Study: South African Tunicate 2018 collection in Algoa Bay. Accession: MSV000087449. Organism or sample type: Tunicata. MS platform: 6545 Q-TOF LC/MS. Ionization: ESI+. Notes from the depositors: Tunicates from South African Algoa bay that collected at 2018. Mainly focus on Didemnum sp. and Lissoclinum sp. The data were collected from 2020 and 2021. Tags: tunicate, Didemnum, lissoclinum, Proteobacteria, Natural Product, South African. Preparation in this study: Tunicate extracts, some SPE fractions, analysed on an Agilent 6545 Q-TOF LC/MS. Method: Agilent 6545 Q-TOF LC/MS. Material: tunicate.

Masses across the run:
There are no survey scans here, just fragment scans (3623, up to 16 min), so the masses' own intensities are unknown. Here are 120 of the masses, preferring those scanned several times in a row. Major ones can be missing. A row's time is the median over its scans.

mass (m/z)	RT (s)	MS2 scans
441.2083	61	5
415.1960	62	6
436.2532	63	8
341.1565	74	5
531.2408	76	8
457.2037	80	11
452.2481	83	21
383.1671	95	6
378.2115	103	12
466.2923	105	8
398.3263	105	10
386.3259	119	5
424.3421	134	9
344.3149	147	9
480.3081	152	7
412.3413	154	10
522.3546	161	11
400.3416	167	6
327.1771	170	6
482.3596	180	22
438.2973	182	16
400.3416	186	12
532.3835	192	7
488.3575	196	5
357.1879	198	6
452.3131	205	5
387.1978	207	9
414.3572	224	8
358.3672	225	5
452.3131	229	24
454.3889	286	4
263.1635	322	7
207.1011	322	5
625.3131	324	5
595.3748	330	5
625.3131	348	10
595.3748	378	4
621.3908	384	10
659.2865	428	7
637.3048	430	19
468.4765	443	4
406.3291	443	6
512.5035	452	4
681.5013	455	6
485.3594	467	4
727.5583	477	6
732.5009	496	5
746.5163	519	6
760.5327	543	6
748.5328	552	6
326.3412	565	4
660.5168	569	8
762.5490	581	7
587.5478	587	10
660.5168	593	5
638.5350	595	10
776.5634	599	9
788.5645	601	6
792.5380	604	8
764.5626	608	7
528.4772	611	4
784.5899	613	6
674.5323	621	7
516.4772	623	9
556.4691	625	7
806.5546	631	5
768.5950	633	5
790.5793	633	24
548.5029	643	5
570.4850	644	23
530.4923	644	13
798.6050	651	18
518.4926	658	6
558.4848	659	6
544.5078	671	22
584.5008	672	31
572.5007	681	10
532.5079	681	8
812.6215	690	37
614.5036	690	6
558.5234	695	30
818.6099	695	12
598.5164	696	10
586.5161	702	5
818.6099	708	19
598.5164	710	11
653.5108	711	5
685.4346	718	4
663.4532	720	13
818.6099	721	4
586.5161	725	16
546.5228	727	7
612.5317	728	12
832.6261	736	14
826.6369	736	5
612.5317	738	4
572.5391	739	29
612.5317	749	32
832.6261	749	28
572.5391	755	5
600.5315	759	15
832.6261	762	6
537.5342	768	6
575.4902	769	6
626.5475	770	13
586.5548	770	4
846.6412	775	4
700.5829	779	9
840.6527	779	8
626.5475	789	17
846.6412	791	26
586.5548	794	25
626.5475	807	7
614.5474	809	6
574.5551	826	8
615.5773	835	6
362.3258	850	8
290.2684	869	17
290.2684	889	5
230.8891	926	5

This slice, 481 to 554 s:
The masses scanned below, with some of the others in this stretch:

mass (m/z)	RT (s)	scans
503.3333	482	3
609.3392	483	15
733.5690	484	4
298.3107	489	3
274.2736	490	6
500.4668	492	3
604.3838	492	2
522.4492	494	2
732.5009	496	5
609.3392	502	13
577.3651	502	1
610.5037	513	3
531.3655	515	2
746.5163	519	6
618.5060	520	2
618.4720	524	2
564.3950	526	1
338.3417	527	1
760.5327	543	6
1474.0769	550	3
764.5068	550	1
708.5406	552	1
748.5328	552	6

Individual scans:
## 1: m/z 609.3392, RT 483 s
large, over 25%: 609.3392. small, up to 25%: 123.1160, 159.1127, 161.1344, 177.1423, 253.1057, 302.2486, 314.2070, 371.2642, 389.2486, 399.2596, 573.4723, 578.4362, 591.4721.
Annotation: Ion formula probably C34H50NaO8+. A better scan would help confirm this.

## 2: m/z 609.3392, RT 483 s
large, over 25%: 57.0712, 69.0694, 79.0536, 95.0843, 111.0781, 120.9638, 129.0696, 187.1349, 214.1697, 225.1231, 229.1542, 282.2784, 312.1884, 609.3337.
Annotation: Ion formula probably C34H50NaO8+. A better scan would help confirm this.

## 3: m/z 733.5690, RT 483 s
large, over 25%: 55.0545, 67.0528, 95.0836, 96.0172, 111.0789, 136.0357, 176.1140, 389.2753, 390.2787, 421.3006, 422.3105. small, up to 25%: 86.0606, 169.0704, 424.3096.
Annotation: Fragments with one fitting formula: 86.0606 C4H8NO+, 55.0545 C4H7+.

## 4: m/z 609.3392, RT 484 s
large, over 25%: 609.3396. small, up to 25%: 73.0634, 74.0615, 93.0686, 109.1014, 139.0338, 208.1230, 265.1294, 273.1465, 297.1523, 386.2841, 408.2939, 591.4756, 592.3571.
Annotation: Ion formula probably C34H50NaO8+. A better scan would help confirm this.

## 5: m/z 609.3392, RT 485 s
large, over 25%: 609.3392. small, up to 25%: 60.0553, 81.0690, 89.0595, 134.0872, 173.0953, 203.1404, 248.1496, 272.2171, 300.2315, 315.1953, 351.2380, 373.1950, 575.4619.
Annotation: Ion formula probably C34H50NaO8+. A better scan would help confirm this.

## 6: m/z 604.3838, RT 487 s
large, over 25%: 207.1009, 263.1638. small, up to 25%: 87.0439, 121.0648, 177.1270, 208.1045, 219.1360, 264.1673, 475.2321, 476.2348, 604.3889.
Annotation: Fragment formulas: 263.1638 C16H23O3+, 207.1009 C12H15O3+, 177.1270 C12H17O+. [M+NH4]+ of C34H50O8, probably Cc1cc(CCC(=O)OCCOCCOCCOC(=O)CCc2cc(C)c(O)c(C(C)(C)C)c2)cc(C(C)(C)C)c1O. Class: Benzene and substituted derivatives.
Chance of each structure for C34H50O8 [M+NH4]+: Cc1cc(CCC(=O)OCCOCCOCCOC(=O)CCc2cc(C)c(O)c(C(C)(C)C)c2)cc(C(C)(C)C)c1O: 0.74; Cc1cc(O)c(C(C)(C)C)cc1CCC(=O)OCCOCCOCCOC(=O)CCc1cc(C(C)(C)C)c(O)cc1C: 0.05; other: 0.21

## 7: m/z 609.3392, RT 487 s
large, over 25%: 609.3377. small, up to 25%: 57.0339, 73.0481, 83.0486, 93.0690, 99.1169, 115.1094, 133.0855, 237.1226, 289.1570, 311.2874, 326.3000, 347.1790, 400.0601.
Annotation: Ion formula probably C34H50NaO8+. A better scan would help confirm this.

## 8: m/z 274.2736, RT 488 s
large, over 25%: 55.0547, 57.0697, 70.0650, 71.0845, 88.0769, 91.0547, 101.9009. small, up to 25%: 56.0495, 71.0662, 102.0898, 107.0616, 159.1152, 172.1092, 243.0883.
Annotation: Ion C16H36NO2+, likely [M+H]+ of C16H35NO2; structure open. A better scan would help confirm this.
Chance of each structure: Lauryldiethanolamine, CCCCCCCCCCCCN(CCO)CCO as [M+H]+: 0.26; Palmitic acid, CCCCCCCCCCCCCCCC(=O)O as [M+NH4]+: 0.06; other: 0.68

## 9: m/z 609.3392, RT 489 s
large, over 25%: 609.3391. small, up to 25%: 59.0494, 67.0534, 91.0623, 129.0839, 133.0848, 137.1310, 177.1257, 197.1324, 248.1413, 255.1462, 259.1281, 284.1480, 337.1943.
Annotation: Ion formula probably C34H50NaO8+. A better scan would help confirm this.

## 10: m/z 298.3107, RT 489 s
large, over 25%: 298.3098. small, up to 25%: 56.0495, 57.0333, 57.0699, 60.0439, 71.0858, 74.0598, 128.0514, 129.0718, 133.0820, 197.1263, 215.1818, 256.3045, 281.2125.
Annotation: Ion C19H40NO+, likely [M+H]+ of C19H39NO; structure open.
Chance of each structure for C19H39NO [M+H]+: N-hexadecyl-N-methylacetamide, CCCCCCCCCCCCCCCCN(C)C(C)=O: 0.18; other: 0.82

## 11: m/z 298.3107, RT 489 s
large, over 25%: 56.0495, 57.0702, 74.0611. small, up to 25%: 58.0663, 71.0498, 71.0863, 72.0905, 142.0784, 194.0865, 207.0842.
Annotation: Ion C19H40NO+, likely [M+H]+ of C19H39NO; structure open. A better scan would help confirm this.

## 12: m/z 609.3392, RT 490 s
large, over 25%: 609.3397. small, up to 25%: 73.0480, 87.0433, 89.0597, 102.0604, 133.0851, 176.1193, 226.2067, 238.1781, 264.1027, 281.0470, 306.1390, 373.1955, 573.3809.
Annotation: Ion formula probably C34H50NaO8+. A better scan would help confirm this.

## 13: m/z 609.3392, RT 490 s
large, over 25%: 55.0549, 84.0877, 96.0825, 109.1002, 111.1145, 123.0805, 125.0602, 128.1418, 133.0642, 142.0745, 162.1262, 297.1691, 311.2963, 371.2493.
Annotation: Ion formula probably C34H50NaO8+. A better scan would help confirm this.

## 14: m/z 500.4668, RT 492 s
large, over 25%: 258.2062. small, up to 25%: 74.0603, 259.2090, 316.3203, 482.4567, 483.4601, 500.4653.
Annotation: Peaks explained: 482.4567 C30H60NO3+, 258.2062 C14H28NO3+. Ion C30H62NO4+, likely [M+H]+ of C30H61NO4; structure open.

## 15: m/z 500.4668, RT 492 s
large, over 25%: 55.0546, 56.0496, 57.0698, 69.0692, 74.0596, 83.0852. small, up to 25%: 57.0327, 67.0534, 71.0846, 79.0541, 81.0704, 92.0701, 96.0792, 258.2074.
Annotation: Ion C30H62NO4+, likely [M+H]+ of C30H61NO4; structure open. A better scan would help confirm this.

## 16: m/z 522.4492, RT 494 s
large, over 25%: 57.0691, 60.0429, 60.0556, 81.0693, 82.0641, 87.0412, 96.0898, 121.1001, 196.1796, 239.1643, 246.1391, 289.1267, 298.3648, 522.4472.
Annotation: Appears at about the same time as scan 14, and together they fit one molecule, C30H61NO4, as [M+H]+ there and [M+Na]+ here. The ion is then C30H61NNaO4+.

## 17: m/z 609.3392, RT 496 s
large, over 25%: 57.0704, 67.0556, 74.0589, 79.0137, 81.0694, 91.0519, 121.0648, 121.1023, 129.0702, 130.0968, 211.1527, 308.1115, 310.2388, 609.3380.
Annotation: Ion formula probably C34H50NaO8+. A better scan would help confirm this.

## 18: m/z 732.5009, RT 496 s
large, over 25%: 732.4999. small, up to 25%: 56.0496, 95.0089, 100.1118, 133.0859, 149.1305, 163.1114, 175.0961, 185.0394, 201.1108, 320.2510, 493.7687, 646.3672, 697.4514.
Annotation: Likely the lipid HexCer 34:4;O3 (C40H71NO9, [M+Na]+). This ion alone may not settle the call.

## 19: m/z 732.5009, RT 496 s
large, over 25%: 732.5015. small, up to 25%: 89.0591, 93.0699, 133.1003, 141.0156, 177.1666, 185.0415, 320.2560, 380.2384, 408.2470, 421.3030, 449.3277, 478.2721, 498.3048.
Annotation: Likely the lipid HexCer 34:4;O3 (C40H71NO9, [M+Na]+). This ion alone may not settle the call.

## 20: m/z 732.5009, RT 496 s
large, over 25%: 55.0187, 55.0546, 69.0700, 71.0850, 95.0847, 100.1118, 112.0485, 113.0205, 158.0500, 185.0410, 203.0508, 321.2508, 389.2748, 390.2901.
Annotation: A weak lead: HexCer 34:4;O3, C40H71NO9, [M+Na]+. This ion alone may not settle the call.

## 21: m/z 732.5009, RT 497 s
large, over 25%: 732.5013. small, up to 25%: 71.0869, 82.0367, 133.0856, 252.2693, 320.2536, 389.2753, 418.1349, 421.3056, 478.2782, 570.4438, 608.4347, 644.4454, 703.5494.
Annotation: Ion formula probably C40H71NNaO9+. This ion alone may not settle the call.

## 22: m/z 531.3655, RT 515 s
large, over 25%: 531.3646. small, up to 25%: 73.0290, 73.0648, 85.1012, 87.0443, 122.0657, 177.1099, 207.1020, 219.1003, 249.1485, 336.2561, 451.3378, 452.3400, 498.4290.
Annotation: Fragment formulas: 249.1485 C15H21O3+, 219.1003 C13H15O3+, 207.1020 C12H15O3+, 85.1012 C6H13+. Ion formula probably C30H52NaO6+.

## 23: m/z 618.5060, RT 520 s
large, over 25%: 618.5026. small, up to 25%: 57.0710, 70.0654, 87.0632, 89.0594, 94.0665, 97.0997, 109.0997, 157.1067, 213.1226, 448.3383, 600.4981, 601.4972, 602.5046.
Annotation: Fragments with one fitting formula: 89.0594 C4H9O2+, 70.0654 C4H8N+. Possible markers: 89.0594 (polyethylene glycol unit), 70.0654 (proline immonium).

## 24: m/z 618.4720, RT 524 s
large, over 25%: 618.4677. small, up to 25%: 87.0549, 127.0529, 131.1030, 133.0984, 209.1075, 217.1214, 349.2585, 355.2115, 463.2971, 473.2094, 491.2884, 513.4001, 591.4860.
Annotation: Fragments with one fitting formula: 87.0549 C3H7N2O+.

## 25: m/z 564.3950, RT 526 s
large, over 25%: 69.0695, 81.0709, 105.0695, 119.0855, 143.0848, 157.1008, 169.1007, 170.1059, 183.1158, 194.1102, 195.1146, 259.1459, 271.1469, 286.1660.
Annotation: Fragments with one fitting formula: 169.1007 C13H13+, 157.1008 C12H13+, 119.0855 C9H11+, 105.0695 C8H9+, 69.0695 C5H9+.

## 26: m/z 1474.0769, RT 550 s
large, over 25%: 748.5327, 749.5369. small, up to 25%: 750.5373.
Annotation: Ion formula probably C82H150N2NaO18+. This ion alone may not settle the call. Some main peaks are unassigned, so the spectrum may be mixed.

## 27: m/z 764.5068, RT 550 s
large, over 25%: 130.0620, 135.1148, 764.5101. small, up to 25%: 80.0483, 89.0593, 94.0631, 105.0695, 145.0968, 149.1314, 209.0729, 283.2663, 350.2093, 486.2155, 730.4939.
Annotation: Fragments with one fitting formula: 145.0968 C6H13N2O2+, 105.0695 C8H9+, 89.0593 C4H9O2+. Possible markers: 89.0593 (polyethylene glycol unit).

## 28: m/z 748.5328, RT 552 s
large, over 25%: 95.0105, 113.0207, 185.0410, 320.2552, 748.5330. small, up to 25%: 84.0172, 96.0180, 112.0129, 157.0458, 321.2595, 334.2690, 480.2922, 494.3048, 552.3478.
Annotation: Assigned product ions: 552.3478 C28H51NNaO8+, 480.2922 C24H43NNaO7+, 320.2552 C18H35NNaO2+, 185.0410 C6H10NaO5+, 113.0207 C3H6NaO3+, 95.0105 C3H4NaO2+. Likely the lipid HexCer 35:3;O3 (C41H75NO9, [M+Na]+).

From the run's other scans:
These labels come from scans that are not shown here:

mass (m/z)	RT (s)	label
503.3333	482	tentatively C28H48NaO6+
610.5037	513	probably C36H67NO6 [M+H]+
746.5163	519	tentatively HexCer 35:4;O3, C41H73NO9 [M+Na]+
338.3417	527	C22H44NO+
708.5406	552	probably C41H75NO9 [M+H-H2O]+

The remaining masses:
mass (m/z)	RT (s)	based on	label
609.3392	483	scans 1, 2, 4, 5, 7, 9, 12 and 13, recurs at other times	tentatively C34H50NaO8+ (perhaps background, or a peak's tail)
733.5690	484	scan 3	unknown
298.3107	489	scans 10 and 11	probably C19H39NO [M+H]+
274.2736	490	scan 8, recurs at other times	probably C16H35NO2 [M+H]+ (perhaps background, or a peak's tail)
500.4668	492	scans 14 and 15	probably C30H61NO4 [M+H]+
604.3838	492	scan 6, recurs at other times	likely Cc1cc(CCC(=O)OCCOCCOCCOC(=O)CCc2cc(C)c(O)c(C(C)(C)C)c2)cc(C(C)(C)C)c1O, C34H50O8 [M+NH4]+, usually a lab contaminant (perhaps background, or a peak's tail)
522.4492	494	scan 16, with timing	probably [M+Na]+ of the molecule that gives 500.4668 (C30H61NO4)
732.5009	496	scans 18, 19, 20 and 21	likely HexCer 34:4;O3, C40H71NO9 [M+Na]+
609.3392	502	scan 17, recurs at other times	tentatively C34H50NaO8+ (perhaps background, or a peak's tail)
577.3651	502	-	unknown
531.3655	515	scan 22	tentatively C30H52NaO6+
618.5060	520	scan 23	unknown
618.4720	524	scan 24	unknown
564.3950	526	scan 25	unknown
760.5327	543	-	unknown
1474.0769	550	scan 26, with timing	probably [2M+Na]+ of the molecule that gives 748.5328 (likely HexCer 35:3;O3)
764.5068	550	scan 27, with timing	probably [M+K]+ of the molecule that gives 748.5328 (likely HexCer 35:3;O3)
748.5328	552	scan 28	likely HexCer 35:3;O3, C41H75NO9 [M+Na]+

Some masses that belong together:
- At 492 s, 2 masses probably come from one molecule, C30H61NO4: 500.4668 [M+H]+ and 522.4492 [M+Na]+.
- At 552 s, 3 masses probably come from one molecule, likely HexCer 35:3;O3 (C41H75NO9): 748.5328 [M+Na]+, 764.5068 [M+K]+ and 1474.0769 [2M+Na]+.